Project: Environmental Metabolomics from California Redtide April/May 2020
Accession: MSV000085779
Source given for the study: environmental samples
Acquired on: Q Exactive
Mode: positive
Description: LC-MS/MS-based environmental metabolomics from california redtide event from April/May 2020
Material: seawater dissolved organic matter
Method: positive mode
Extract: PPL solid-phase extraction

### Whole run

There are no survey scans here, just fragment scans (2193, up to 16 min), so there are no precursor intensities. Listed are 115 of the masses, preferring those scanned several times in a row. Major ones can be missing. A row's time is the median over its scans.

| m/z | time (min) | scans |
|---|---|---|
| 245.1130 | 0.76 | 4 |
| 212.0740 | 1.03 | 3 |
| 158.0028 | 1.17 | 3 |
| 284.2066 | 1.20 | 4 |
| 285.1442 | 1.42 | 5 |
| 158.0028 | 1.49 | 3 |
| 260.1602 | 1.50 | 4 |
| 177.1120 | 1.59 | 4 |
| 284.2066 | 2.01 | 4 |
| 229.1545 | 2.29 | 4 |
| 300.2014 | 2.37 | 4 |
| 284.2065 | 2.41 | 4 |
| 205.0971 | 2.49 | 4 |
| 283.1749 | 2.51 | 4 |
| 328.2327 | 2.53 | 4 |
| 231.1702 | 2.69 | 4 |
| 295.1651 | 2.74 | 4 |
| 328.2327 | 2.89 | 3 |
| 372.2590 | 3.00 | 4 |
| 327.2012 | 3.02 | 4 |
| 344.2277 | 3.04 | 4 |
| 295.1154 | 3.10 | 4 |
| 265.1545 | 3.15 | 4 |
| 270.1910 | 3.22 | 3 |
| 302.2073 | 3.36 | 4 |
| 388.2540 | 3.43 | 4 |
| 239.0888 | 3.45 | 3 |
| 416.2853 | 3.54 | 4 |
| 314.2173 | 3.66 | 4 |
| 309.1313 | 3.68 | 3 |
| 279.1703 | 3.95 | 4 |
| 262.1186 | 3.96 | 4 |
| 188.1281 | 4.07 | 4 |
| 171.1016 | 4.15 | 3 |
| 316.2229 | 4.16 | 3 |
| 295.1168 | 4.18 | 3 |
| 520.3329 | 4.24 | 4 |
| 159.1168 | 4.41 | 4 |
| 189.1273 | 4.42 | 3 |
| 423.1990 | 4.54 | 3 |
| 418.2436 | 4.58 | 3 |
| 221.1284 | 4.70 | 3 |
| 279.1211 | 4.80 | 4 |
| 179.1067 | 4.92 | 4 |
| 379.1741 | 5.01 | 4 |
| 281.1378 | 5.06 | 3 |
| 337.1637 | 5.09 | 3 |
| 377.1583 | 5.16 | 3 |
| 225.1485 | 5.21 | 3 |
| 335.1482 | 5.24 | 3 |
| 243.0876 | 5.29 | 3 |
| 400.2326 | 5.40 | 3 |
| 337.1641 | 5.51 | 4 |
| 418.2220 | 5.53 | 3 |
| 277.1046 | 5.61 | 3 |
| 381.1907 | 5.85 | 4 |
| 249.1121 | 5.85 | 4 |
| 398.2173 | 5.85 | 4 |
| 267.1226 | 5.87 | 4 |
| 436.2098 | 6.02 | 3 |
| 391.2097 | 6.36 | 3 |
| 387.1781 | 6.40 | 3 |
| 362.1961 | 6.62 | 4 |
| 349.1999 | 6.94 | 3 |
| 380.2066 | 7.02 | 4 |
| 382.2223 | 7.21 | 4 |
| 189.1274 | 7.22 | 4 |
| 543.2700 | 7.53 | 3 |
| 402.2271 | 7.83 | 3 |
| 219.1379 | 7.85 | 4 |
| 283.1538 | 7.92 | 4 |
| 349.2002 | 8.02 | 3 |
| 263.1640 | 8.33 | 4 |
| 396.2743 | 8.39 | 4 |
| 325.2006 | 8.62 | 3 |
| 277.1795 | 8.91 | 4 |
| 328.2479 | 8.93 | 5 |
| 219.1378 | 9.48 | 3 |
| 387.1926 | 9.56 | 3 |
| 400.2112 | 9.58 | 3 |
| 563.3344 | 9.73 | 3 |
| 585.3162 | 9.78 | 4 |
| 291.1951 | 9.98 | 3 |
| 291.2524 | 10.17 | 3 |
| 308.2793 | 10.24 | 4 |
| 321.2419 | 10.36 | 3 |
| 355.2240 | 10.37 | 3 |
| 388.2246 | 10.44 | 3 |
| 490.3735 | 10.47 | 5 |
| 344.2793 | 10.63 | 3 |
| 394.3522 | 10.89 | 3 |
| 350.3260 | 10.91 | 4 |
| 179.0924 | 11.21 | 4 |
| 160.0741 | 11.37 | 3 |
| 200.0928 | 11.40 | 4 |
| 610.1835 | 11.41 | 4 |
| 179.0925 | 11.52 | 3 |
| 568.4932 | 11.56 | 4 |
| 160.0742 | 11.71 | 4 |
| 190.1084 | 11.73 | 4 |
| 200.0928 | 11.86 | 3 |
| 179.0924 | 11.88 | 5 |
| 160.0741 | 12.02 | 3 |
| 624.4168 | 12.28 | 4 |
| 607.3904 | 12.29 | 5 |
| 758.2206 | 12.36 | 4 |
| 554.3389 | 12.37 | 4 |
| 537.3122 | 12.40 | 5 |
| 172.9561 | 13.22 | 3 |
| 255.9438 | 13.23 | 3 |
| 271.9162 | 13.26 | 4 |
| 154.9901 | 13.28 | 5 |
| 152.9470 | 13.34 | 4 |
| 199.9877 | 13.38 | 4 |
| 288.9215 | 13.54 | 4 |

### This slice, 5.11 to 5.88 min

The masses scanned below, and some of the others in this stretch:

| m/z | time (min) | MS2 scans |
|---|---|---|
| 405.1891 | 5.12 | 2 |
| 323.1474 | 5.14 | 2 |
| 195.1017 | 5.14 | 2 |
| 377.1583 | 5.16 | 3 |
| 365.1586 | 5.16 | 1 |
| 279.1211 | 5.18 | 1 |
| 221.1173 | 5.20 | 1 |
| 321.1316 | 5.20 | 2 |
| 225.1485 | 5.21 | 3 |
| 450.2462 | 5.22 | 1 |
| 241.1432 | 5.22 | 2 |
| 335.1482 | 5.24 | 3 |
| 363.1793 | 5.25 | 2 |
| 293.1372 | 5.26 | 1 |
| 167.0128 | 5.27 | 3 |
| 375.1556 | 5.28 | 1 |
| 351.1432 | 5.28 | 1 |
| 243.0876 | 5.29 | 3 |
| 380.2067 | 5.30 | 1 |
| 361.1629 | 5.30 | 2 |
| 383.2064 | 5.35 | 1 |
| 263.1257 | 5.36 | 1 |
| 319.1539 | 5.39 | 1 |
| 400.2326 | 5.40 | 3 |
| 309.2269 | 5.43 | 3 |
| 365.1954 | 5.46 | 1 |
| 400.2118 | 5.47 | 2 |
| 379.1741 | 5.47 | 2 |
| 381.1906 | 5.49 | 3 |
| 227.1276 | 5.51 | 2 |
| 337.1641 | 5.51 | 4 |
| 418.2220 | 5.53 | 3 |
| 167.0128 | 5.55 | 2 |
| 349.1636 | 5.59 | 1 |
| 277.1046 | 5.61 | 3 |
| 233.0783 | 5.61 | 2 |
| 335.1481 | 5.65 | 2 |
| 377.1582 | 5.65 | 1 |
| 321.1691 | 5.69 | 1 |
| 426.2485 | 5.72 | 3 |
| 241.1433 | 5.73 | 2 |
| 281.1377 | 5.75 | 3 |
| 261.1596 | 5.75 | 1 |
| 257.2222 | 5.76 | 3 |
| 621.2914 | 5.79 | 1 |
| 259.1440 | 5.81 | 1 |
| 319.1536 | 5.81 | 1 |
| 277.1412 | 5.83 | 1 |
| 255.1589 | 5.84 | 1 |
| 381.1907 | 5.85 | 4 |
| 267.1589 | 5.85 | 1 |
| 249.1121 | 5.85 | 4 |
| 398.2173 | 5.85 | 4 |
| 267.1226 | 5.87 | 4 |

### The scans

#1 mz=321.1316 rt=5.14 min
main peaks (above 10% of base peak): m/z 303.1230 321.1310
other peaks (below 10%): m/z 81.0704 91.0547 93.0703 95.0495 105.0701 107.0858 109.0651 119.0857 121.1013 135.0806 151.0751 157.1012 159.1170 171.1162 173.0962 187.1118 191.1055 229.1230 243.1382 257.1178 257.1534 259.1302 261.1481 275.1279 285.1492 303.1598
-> Best ion formula, uncertain: C15H22NaO6+.
Peaks:
  81.0704 C6H9+
  91.0547 C7H7+
  93.0703 C7H9+
  95.0495 C6H7O+
  105.0701 C8H9+
  107.0858 C8H11+
  109.0651 C7H9O+
  119.0857 C9H11+
  151.0751 C9H11O2+
  157.1012 C12H13+
  159.1170 C12H15+
  171.1162 C13H15+
  173.0962 C12H13O+
  187.1118 C13H15O+
  191.1055 C10H16NaO2+
  229.1230 C15H17O2+
  259.1302 C14H20NaO3+ (CH2O3 lost)
  321.1310 C15H22NaO6+ precursor

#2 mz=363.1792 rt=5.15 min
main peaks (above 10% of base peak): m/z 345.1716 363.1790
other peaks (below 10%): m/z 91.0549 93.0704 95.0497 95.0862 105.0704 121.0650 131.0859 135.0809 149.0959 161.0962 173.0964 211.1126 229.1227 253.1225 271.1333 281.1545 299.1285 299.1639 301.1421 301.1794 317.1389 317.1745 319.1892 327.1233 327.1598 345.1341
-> Ion C20H27O6+, likely [M+H]+ of C20H26O6; structure open.
Structure candidates for C20H26O6 [M+H]+, most likely first:
  Enmein, C=C1C(=O)C23CC1CCC2C12COC(O)C1C(C)(C)C(O)CC2OC3=O (39%)
  Abyssomicin N, CC1CC(C)C(O)=C2C(=O)OC34CC(C)C5(C)OC23C(CC4C5O)C1=O (3%)
  none of these (58%)
Peaks:
  91.0549 C7H7+
  93.0704 C7H9+
  95.0497 C6H7O+
  95.0862 C7H11+
  105.0704 C8H9+
  121.0650 C8H9O+
  131.0859 C10H11+
  149.0959 C10H13O+
  161.0962 C11H13O+
  173.0964 C12H13O+
  211.1126 C15H15O+
  229.1227 C15H17O2+
  253.1225 C17H17O2+
  271.1333 C17H19O3+ (C3H8O3 lost)
  281.1545 C19H21O2+
  299.1285 C18H19O4+
  299.1639 C19H23O3+ (CH2O2 + H2O lost)
  301.1794 C19H25O3+ (CH2O3 lost)
  317.1389 C18H21O5+ (C2H6O lost)
  317.1745 C19H25O4+ (CH2O2 lost)
  327.1598 C20H23O4+ (2 H2O lost)
  345.1716 C20H25O5+ (H2O lost)
  363.1790 C20H27O6+ precursor

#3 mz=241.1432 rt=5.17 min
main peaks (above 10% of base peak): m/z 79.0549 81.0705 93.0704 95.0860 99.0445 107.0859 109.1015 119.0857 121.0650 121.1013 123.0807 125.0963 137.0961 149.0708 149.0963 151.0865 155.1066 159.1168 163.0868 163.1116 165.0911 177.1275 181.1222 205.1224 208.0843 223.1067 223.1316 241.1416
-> Ion C13H21O4+, likely [M+H]+ of C13H20O4; structure open. This scan alone may not settle the call.
Peaks:
  79.0549 C6H7+
  81.0705 C6H9+
  93.0704 C7H9+
  95.0860 C7H11+
  99.0445 C5H7O2+
  107.0859 C8H11+
  109.1015 C8H13+
  119.0857 C9H11+
  121.0650 C8H9O+
  123.0807 C8H11O+
  125.0963 C8H13O+
  137.0961 C9H13O+
  149.0963 C10H13O+ (C3H8O3 lost)
  155.1066 C9H15O2+ (C4H6O2 lost)
  159.1168 C12H15+
  163.1116 C11H15O+ (C2H6O3 lost)
  177.1275 C12H17O+ (CH2O2 + H2O lost)
  181.1222 C11H17O2+ (C2H4O2 lost)
  205.1224 C13H17O2+ (2 H2O lost)
  241.1416 C13H21O4+ precursor

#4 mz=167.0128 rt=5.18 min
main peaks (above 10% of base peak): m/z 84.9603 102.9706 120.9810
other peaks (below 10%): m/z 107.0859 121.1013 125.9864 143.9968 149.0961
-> Reads as inorganic or metal-containing ion.

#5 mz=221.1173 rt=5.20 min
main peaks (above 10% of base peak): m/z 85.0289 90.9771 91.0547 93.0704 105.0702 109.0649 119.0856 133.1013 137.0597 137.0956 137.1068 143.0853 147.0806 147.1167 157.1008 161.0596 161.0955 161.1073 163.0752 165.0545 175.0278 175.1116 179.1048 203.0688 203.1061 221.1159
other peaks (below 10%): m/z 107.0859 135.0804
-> Mass differences fit H2O to 203.1061, CH2O2 to 175.1116, C4H8 to 165.0545, C2H4O2 to 161.0955. Small ions: 161.1073 C10H13N2+, 147.1167 C11H15+, 143.0853 C11H11+, 119.0856 C9H11+, 109.0649 C7H9O+, 107.0859 C8H11+, 105.0702 C8H9+, 93.0704 C7H9+, 91.0547 C7H7+, 85.0289 C4H5O2+. No confident formula. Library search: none.

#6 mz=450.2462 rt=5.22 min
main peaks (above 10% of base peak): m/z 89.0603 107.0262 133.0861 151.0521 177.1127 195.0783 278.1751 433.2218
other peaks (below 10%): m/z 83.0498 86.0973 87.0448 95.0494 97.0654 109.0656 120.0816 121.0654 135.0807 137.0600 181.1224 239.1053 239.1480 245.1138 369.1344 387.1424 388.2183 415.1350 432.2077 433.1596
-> Likely OCCOCCOCCOCCOCCOCCOCCOCCOCCCl (C18H37ClO9, [M+NH4]+). Class: Organooxygen compounds.
Structure candidates for C18H37ClO9 [M+NH4]+, most likely first:
  OCCOCCOCCOCCOCCOCCOCCOCCOCCCl (75%)
  none of these (25%)
Peaks:
  87.0448 C4H7O2+
  89.0603 C4H9O2+ (*CCOCCO)
  107.0262 C4H8ClO+ (*CCOCCCl)
  121.0654 C8H9O+
  137.0600 C8H9O2+
  151.0521 C6H12ClO2+ (*CCOCCOCCCl)
  177.1127 C8H17O4+ (*CCOCCOCCOCCO)
  195.0783 C8H16ClO3+ (*CCOCCOCCOCCCl)
  239.1053 C10H20ClO4+ (*CCOCCOCCOCCOCCCl)
  433.2218 C18H38ClO9+ (NH3 lost)

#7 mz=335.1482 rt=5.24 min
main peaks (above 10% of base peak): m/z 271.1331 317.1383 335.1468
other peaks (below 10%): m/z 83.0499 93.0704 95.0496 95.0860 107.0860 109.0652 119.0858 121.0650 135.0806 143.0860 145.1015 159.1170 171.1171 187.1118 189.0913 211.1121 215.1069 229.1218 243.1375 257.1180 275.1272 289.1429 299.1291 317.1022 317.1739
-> Mass differences fit H2O to 317.1383, CH2O2 to 289.1429, C2H4O2 to 275.1272, CH2O2 + H2O to 271.1331. Small ions: 171.1171 C13H15+, 159.1170 C12H15+, 143.0860 C11H11+, 121.0650 C8H9O+, 119.0858 C9H11+, 109.0652 C7H9O+, 107.0860 C8H11+, 95.0860 C7H11+, 95.0496 C6H7O+, 93.0704 C7H9+, 83.0499 C5H7O+. No confident formula. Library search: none.

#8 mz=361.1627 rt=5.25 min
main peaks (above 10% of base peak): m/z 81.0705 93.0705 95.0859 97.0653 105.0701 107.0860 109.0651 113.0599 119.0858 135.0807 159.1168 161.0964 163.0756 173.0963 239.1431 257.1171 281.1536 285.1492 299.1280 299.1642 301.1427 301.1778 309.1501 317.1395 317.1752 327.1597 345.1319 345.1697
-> Best ion formula, uncertain: C20H25O6+. Another ion of the same compound would help confirm this.
Peaks:
  81.0705 C6H9+
  93.0705 C7H9+
  95.0859 C7H11+
  97.0653 C6H9O+
  105.0701 C8H9+
  107.0860 C8H11+
  109.0651 C7H9O+
  113.0599 C6H9O2+
  119.0858 C9H11+
  159.1168 C12H15+
  161.0964 C11H13O+
  163.0756 C10H11O2+
  173.0963 C12H13O+
  239.1431 C17H19O+
  257.1171 C16H17O3+
  281.1536 C19H21O2+ (CH4O4 lost)
  285.1492 C18H21O3+ (C2H4O3 lost)
  299.1280 C18H19O4+ (C2H6O2 lost)
  299.1642 C19H23O3+ (CH2O3 lost)
  317.1395 C18H21O5+ (C2H4O lost)
  317.1752 C19H25O4+ (CO2 lost)

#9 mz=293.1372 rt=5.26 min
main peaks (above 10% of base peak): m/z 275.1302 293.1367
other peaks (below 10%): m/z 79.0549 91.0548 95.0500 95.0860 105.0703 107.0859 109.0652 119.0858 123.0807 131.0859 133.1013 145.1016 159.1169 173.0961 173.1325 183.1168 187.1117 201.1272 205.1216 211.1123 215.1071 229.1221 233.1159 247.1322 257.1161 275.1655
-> Mass differences fit 2 H2O to 257.1161, CH2O2 to 247.1322, C2H4O2 to 233.1159, CH2O2 + H2O to 229.1221. Small ions: 173.1325 C13H17+, 159.1169 C12H15+, 131.0859 C10H11+, 123.0807 C8H11O+, 119.0858 C9H11+, 109.0652 C7H9O+, 107.0859 C8H11+, 105.0703 C8H9+, 95.0860 C7H11+, 91.0548 C7H7+, 79.0549 C6H7+. No confident formula. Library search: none.

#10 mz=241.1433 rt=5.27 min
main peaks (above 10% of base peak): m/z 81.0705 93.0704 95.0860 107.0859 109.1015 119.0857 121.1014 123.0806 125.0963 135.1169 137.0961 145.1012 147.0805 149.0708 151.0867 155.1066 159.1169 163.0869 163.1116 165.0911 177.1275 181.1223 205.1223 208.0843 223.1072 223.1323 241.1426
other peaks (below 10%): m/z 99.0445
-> Ion C13H21O4+, likely [M+H]+ of C13H20O4; structure open.
Peaks:
  81.0705 C6H9+
  93.0704 C7H9+
  95.0860 C7H11+
  99.0445 C5H7O2+
  107.0859 C8H11+
  109.1015 C8H13+
  119.0857 C9H11+
  123.0806 C8H11O+
  125.0963 C8H13O+
  135.1169 C10H15+
  137.0961 C9H13O+
  147.0805 C10H11O+
  155.1066 C9H15O2+ (C4H6O2 lost)
  159.1169 C12H15+
  163.1116 C11H15O+ (C2H6O3 lost)
  165.0911 C10H13O2+ (C3H8O2 lost)
  177.1275 C12H17O+ (CH2O2 + H2O lost)
  181.1223 C11H17O2+ (C2H4O2 lost)
  205.1223 C13H17O2+ (2 H2O lost)
  223.1323 C13H19O3+ (H2O lost)
  241.1426 C13H21O4+ precursor

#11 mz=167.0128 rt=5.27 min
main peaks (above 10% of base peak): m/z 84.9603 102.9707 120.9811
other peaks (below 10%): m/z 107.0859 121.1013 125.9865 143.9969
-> Reads as inorganic or metal-containing ion.

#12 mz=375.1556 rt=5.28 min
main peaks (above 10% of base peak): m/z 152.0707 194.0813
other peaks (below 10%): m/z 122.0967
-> Ion C19H23N2O6+, likely [M+H]+ of C19H22N2O6; structure open.
Structure candidates for C19H22N2O6 [M+H]+, most likely first:
  Cc1c(C=O)[nH]c(Cc2[nH]c(C=O)c(C)c2CCC(=O)O)c1CCC(=O)O (46%)
  Cc1c(Cc2[nH]c(C=O)c(CCC(=O)O)c2C)[nH]c(C=O)c1CCC(=O)O (in silico) (3%)
  none of these (51%)
Peaks:
  152.0707 C8H10NO2+
  194.0813 C10H12NO3+

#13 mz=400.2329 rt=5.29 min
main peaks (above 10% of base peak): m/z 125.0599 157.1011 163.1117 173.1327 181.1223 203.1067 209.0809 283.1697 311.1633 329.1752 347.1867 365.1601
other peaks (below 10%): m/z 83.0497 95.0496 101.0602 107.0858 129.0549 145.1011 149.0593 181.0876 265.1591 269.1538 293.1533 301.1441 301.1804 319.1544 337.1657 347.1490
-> Best ion formula, uncertain: C20H34NO7+. This scan alone may not settle the call.
Peaks:
  83.0497 C5H7O+
  95.0496 C6H7O+
  101.0602 C5H9O2+
  107.0858 C8H11+
  125.0599 C7H9O2+
  129.0549 C6H9O3+
  149.0593 C9H9O2+
  157.1011 C12H13+
  163.1117 C11H15O+
  173.1327 C13H17+
  181.1223 C11H17O2+
  203.1067 C13H15O2+
  209.0809 C11H13O4+
  265.1591 C19H21O+
  269.1538 C18H21O2+
  283.1697 C19H23O2+
  301.1441 C18H21O4+
  301.1804 C19H25O3+
  319.1544 C18H23O5+
  329.1752 C20H25O4+
  337.1657 C18H25O6+
  347.1867 C20H27O5+ (2 H2O + NH3 lost)

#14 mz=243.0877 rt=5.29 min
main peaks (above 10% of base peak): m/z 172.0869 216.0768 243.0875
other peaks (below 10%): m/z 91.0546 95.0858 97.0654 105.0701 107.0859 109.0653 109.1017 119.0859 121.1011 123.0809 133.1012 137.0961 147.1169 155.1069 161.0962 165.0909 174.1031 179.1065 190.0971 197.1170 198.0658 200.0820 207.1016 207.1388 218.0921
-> Likely lumichrome, Cc1cc2nc3[nH]c(=O)[nH]c(=O)c3nc2cc1C (C12H10N4O2, [M+H]+).
Structure candidates for C12H10N4O2 [M+H]+, most likely first:
  lumichrome, Cc1cc2nc3[nH]c(=O)[nH]c(=O)c3nc2cc1C (76%)
  8,9-dimethyl-1H-pyrimido[5,4-c]cinnoline-2,4-dione, Cc1cc2nnc3c(=O)[nH]c(=O)[nH]c3c2cc1C (5%)
  none of these (19%)
Peaks:
  91.0546 C7H7+
  105.0701 C8H9+
  119.0859 C9H11+
  172.0869 C10H10N3+ (C2HNO2 lost)
  198.0658 C11H8N3O+ (CH3NO lost)
  200.0820 C11H10N3O+ (HNCO lost)
  216.0768 C11H10N3O2+ (HCN lost)
  243.0875 C12H11N4O2+ precursor

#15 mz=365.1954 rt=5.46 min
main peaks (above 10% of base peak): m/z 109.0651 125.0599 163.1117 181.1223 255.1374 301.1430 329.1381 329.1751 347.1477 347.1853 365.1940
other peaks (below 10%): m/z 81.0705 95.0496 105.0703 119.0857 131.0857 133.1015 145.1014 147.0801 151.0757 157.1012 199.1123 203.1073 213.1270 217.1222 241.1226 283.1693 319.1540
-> Mass differences fit H2O to 347.1853, 2 H2O to 329.1751, C2H6O to 319.1540. Small ions: 163.1117 C11H15O+, 157.1012 C12H13+, 131.0857 C10H11+, 125.0599 C7H9O2+, 119.0857 C9H11+, 109.0651 C7H9O+, 105.0703 C8H9+, 95.0496 C6H7O+, 81.0705 C6H9+. No confident formula. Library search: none.

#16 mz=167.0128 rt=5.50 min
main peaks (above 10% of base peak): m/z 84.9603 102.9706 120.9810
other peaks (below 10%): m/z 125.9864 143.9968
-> Reads as inorganic or metal-containing ion.

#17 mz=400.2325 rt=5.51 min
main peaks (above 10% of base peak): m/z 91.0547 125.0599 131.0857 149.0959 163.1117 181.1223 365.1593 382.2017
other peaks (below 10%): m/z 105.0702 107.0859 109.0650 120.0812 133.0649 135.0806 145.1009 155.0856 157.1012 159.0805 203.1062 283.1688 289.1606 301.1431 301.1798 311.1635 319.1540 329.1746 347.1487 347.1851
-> Ion C20H34NO7+, likely [M+NH4]+ of C20H30O7; structure open.
Peaks:
  91.0547 C7H7+
  105.0702 C8H9+
  107.0859 C8H11+
  109.0650 C7H9O+
  125.0599 C7H9O2+
  131.0857 C10H11+
  133.0649 C9H9O+
  149.0959 C10H13O+
  155.0856 C12H11+
  157.1012 C12H13+
  159.0805 C11H11O+
  163.1117 C11H15O+
  181.1223 C11H17O2+
  203.1062 C13H15O2+
  283.1688 C19H23O2+
  301.1431 C18H21O4+
  301.1798 C19H25O3+
  319.1540 C18H23O5+
  329.1746 C20H25O4+
  347.1851 C20H27O5+ (2 H2O + NH3 lost)

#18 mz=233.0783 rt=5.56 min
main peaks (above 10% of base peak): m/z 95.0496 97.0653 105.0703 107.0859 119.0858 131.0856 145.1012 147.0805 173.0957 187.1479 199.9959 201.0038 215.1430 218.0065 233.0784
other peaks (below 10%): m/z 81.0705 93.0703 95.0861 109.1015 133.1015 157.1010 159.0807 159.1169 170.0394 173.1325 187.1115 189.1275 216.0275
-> Ion C11H14NaO4+, likely [M+Na]+ of C11H14O4; structure open. This scan alone may not settle the call.
Peaks:
  81.0705 C6H9+
  93.0703 C7H9+
  95.0496 C6H7O+
  95.0861 C7H11+
  97.0653 C6H9O+
  105.0703 C8H9+
  107.0859 C8H11+
  109.1015 C8H13+
  119.0858 C9H11+
  131.0856 C10H11+
  147.0805 C10H11O+ (CH3NaO3 lost)
  159.0807 C11H11O+
  233.0784 C11H14NaO4+ precursor

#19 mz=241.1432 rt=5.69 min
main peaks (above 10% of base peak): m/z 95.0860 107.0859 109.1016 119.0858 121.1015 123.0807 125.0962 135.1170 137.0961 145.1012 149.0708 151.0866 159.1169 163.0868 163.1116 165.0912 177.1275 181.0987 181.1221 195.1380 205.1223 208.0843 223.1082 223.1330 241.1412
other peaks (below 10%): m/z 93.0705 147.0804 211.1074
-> Ion C13H21O4+, likely [M+H]+ of C13H20O4; structure open.
Peaks:
  93.0705 C7H9+
  95.0860 C7H11+
  107.0859 C8H11+
  109.1016 C8H13+
  119.0858 C9H11+
  123.0807 C8H11O+
  125.0962 C8H13O+
  135.1170 C10H15+
  137.0961 C9H13O+
  147.0804 C10H11O+
  159.1169 C12H15+
  163.1116 C11H15O+ (C2H6O3 lost)
  177.1275 C12H17O+ (CH2O2 + H2O lost)
  181.1221 C11H17O2+ (C2H4O2 lost)
  195.1380 C12H19O2+ (CH2O2 lost)
  205.1223 C13H17O2+ (2 H2O lost)
  223.1330 C13H19O3+ (H2O lost)
  241.1412 C13H21O4+ precursor

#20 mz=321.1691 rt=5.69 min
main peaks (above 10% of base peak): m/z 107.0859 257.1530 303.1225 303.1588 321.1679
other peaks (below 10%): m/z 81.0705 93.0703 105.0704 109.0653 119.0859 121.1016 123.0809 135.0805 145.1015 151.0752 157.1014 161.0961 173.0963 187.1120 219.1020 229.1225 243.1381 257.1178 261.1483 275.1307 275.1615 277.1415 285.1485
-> Mass differences fit H2O to 303.1588, 2 H2O to 285.1485, C2H4O2 to 261.1483, CH2O2 + H2O to 257.1530. Small ions: 157.1014 C12H13+, 123.0809 C8H11O+, 119.0859 C9H11+, 109.0653 C7H9O+, 107.0859 C8H11+, 105.0704 C8H9+, 93.0703 C7H9+, 81.0705 C6H9+. No confident formula. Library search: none.

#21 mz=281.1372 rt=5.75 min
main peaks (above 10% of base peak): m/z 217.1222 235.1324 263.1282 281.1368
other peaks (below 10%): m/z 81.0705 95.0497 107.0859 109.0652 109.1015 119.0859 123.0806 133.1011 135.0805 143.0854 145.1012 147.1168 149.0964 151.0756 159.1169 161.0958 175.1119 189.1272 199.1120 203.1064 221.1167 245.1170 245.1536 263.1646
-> Mass differences fit H2O to 263.1282, CH2O2 to 235.1324, C2H4O2 to 221.1167, CH2O2 + H2O to 217.1222. Small ions: 159.1169 C12H15+, 149.0964 C10H13O+, 147.1168 C11H15+, 143.0854 C11H11+, 123.0806 C8H11O+, 119.0859 C9H11+, 109.1015 C8H13+, 109.0652 C7H9O+, 107.0859 C8H11+, 95.0497 C6H7O+, 81.0705 C6H9+. No confident formula. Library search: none.

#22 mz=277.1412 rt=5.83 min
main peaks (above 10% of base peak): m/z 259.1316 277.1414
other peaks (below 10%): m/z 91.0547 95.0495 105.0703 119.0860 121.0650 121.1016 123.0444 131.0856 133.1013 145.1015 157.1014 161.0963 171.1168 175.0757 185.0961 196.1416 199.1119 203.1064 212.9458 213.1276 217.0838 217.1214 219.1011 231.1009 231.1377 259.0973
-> Best ion formula, uncertain: C14H22NaO4+. Another ion of the same compound would help confirm this.
Peaks:
  91.0547 C7H7+
  95.0495 C6H7O+
  105.0703 C8H9+
  119.0860 C9H11+
  121.0650 C8H9O+
  123.0444 C7H7O2+
  131.0856 C10H11+
  157.1014 C12H13+
  161.0963 C11H13O+
  171.1168 C13H15+
  175.0757 C11H11O2+
  185.0961 C13H13O+
  199.1119 C14H15O+
  203.1064 C13H15O2+
  217.0838 C11H14NaO3+ (C3H8O lost)
  259.1316 C14H20NaO3+ (H2O lost)
  277.1414 C14H22NaO4+ precursor

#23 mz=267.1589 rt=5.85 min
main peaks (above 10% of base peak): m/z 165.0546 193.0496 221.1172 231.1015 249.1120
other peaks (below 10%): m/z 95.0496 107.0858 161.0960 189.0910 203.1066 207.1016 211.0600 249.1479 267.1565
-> Ion formula C15H23O4+; adduct and structure open. Some main peaks are unassigned, so the spectrum may be mixed.

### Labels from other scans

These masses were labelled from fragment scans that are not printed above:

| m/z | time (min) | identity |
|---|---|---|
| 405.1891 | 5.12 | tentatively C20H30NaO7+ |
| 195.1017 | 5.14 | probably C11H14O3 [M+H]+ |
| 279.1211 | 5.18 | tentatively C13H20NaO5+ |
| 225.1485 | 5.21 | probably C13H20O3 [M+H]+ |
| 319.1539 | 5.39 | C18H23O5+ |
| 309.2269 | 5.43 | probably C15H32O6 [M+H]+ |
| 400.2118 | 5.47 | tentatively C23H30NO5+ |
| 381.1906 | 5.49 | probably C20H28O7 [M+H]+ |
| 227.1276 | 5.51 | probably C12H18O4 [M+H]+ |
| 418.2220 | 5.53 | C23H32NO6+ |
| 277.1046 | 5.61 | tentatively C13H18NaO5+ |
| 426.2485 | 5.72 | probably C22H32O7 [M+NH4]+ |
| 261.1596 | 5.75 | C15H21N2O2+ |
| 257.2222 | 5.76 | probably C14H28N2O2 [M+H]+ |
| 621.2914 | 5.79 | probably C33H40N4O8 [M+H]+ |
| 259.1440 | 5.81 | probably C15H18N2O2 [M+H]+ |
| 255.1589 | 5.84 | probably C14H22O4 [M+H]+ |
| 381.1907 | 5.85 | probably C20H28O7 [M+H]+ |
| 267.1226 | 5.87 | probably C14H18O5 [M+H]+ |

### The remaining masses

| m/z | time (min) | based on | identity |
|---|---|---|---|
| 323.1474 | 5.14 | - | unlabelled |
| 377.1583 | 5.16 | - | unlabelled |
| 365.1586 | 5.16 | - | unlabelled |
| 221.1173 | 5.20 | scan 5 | unlabelled |
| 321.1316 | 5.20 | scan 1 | tentatively C15H22NaO6+ |
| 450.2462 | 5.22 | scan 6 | likely OCCOCCOCCOCCOCCOCCOCCOCCOCCCl, C18H37ClO9 [M+NH4]+, usually a lab contaminant |
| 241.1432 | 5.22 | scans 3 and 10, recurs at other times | probably C13H20O4 [M+H]+ (perhaps background, or a peak's tail) |
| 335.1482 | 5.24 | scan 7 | unlabelled |
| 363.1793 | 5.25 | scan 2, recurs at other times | probably C20H26O6 [M+H]+ (perhaps background, or a peak's tail) |
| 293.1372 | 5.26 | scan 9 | unlabelled |
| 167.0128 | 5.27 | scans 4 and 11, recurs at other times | probably an inorganic or metal-containing ion (perhaps background, or a peak's tail) |
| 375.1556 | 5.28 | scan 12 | probably C19H22N2O6 [M+H]+ |
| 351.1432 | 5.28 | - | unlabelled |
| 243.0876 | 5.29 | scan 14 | likely lumichrome, C12H10N4O2 [M+H]+ |
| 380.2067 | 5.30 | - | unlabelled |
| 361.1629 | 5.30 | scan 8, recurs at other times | tentatively C20H25O6+ (perhaps background, or a peak's tail) |
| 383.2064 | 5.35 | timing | probably [M+H]+ of the molecule that gives 400.2326 (C20H30O7) |
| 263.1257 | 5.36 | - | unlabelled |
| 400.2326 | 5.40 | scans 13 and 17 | probably C20H30O7 [M+NH4]+ |
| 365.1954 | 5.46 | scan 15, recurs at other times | unlabelled (perhaps background, or a peak's tail) |
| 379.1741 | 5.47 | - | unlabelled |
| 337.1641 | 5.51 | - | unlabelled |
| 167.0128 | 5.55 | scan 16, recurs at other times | probably an inorganic or metal-containing ion (perhaps background, or a peak's tail) |
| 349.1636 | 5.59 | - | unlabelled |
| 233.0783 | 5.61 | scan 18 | probably C11H14O4 [M+Na]+ |
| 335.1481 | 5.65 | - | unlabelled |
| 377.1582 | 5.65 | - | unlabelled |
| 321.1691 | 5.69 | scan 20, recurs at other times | unlabelled (perhaps background, or a peak's tail) |
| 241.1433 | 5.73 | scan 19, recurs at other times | probably C13H20O4 [M+H]+ (perhaps background, or a peak's tail) |
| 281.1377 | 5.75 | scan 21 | unlabelled |
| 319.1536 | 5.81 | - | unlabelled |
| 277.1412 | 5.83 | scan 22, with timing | probably [M+Na]+ of the molecule that gives 255.1589 (C14H22O4) |
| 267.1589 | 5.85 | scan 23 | probably C15H23O4+ (the spectrum may be mixed) |
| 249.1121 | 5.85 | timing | probably [M+H-H2O]+ of the molecule that gives 267.1226 (C14H18O5) |
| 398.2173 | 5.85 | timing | probably [M+NH4]+ of the molecule that gives 381.1907 (C20H28O7) |

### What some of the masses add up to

- At 5.40 min, 2 masses probably come from one molecule, C20H30O7: 400.2326 [M+NH4]+ and 383.2064 [M+H]+.
- At 5.84 min, 2 masses probably come from one molecule, C14H22O4: 255.1589 [M+H]+ and 277.1412 [M+Na]+.
- At 5.85 min, 2 masses probably come from one molecule, C20H28O7: 381.1907 [M+H]+ and 398.2173 [M+NH4]+.
- At 5.87 min, 2 masses probably come from one molecule, C14H18O5: 267.1226 [M+H]+ and 249.1121 [M+H-H2O]+.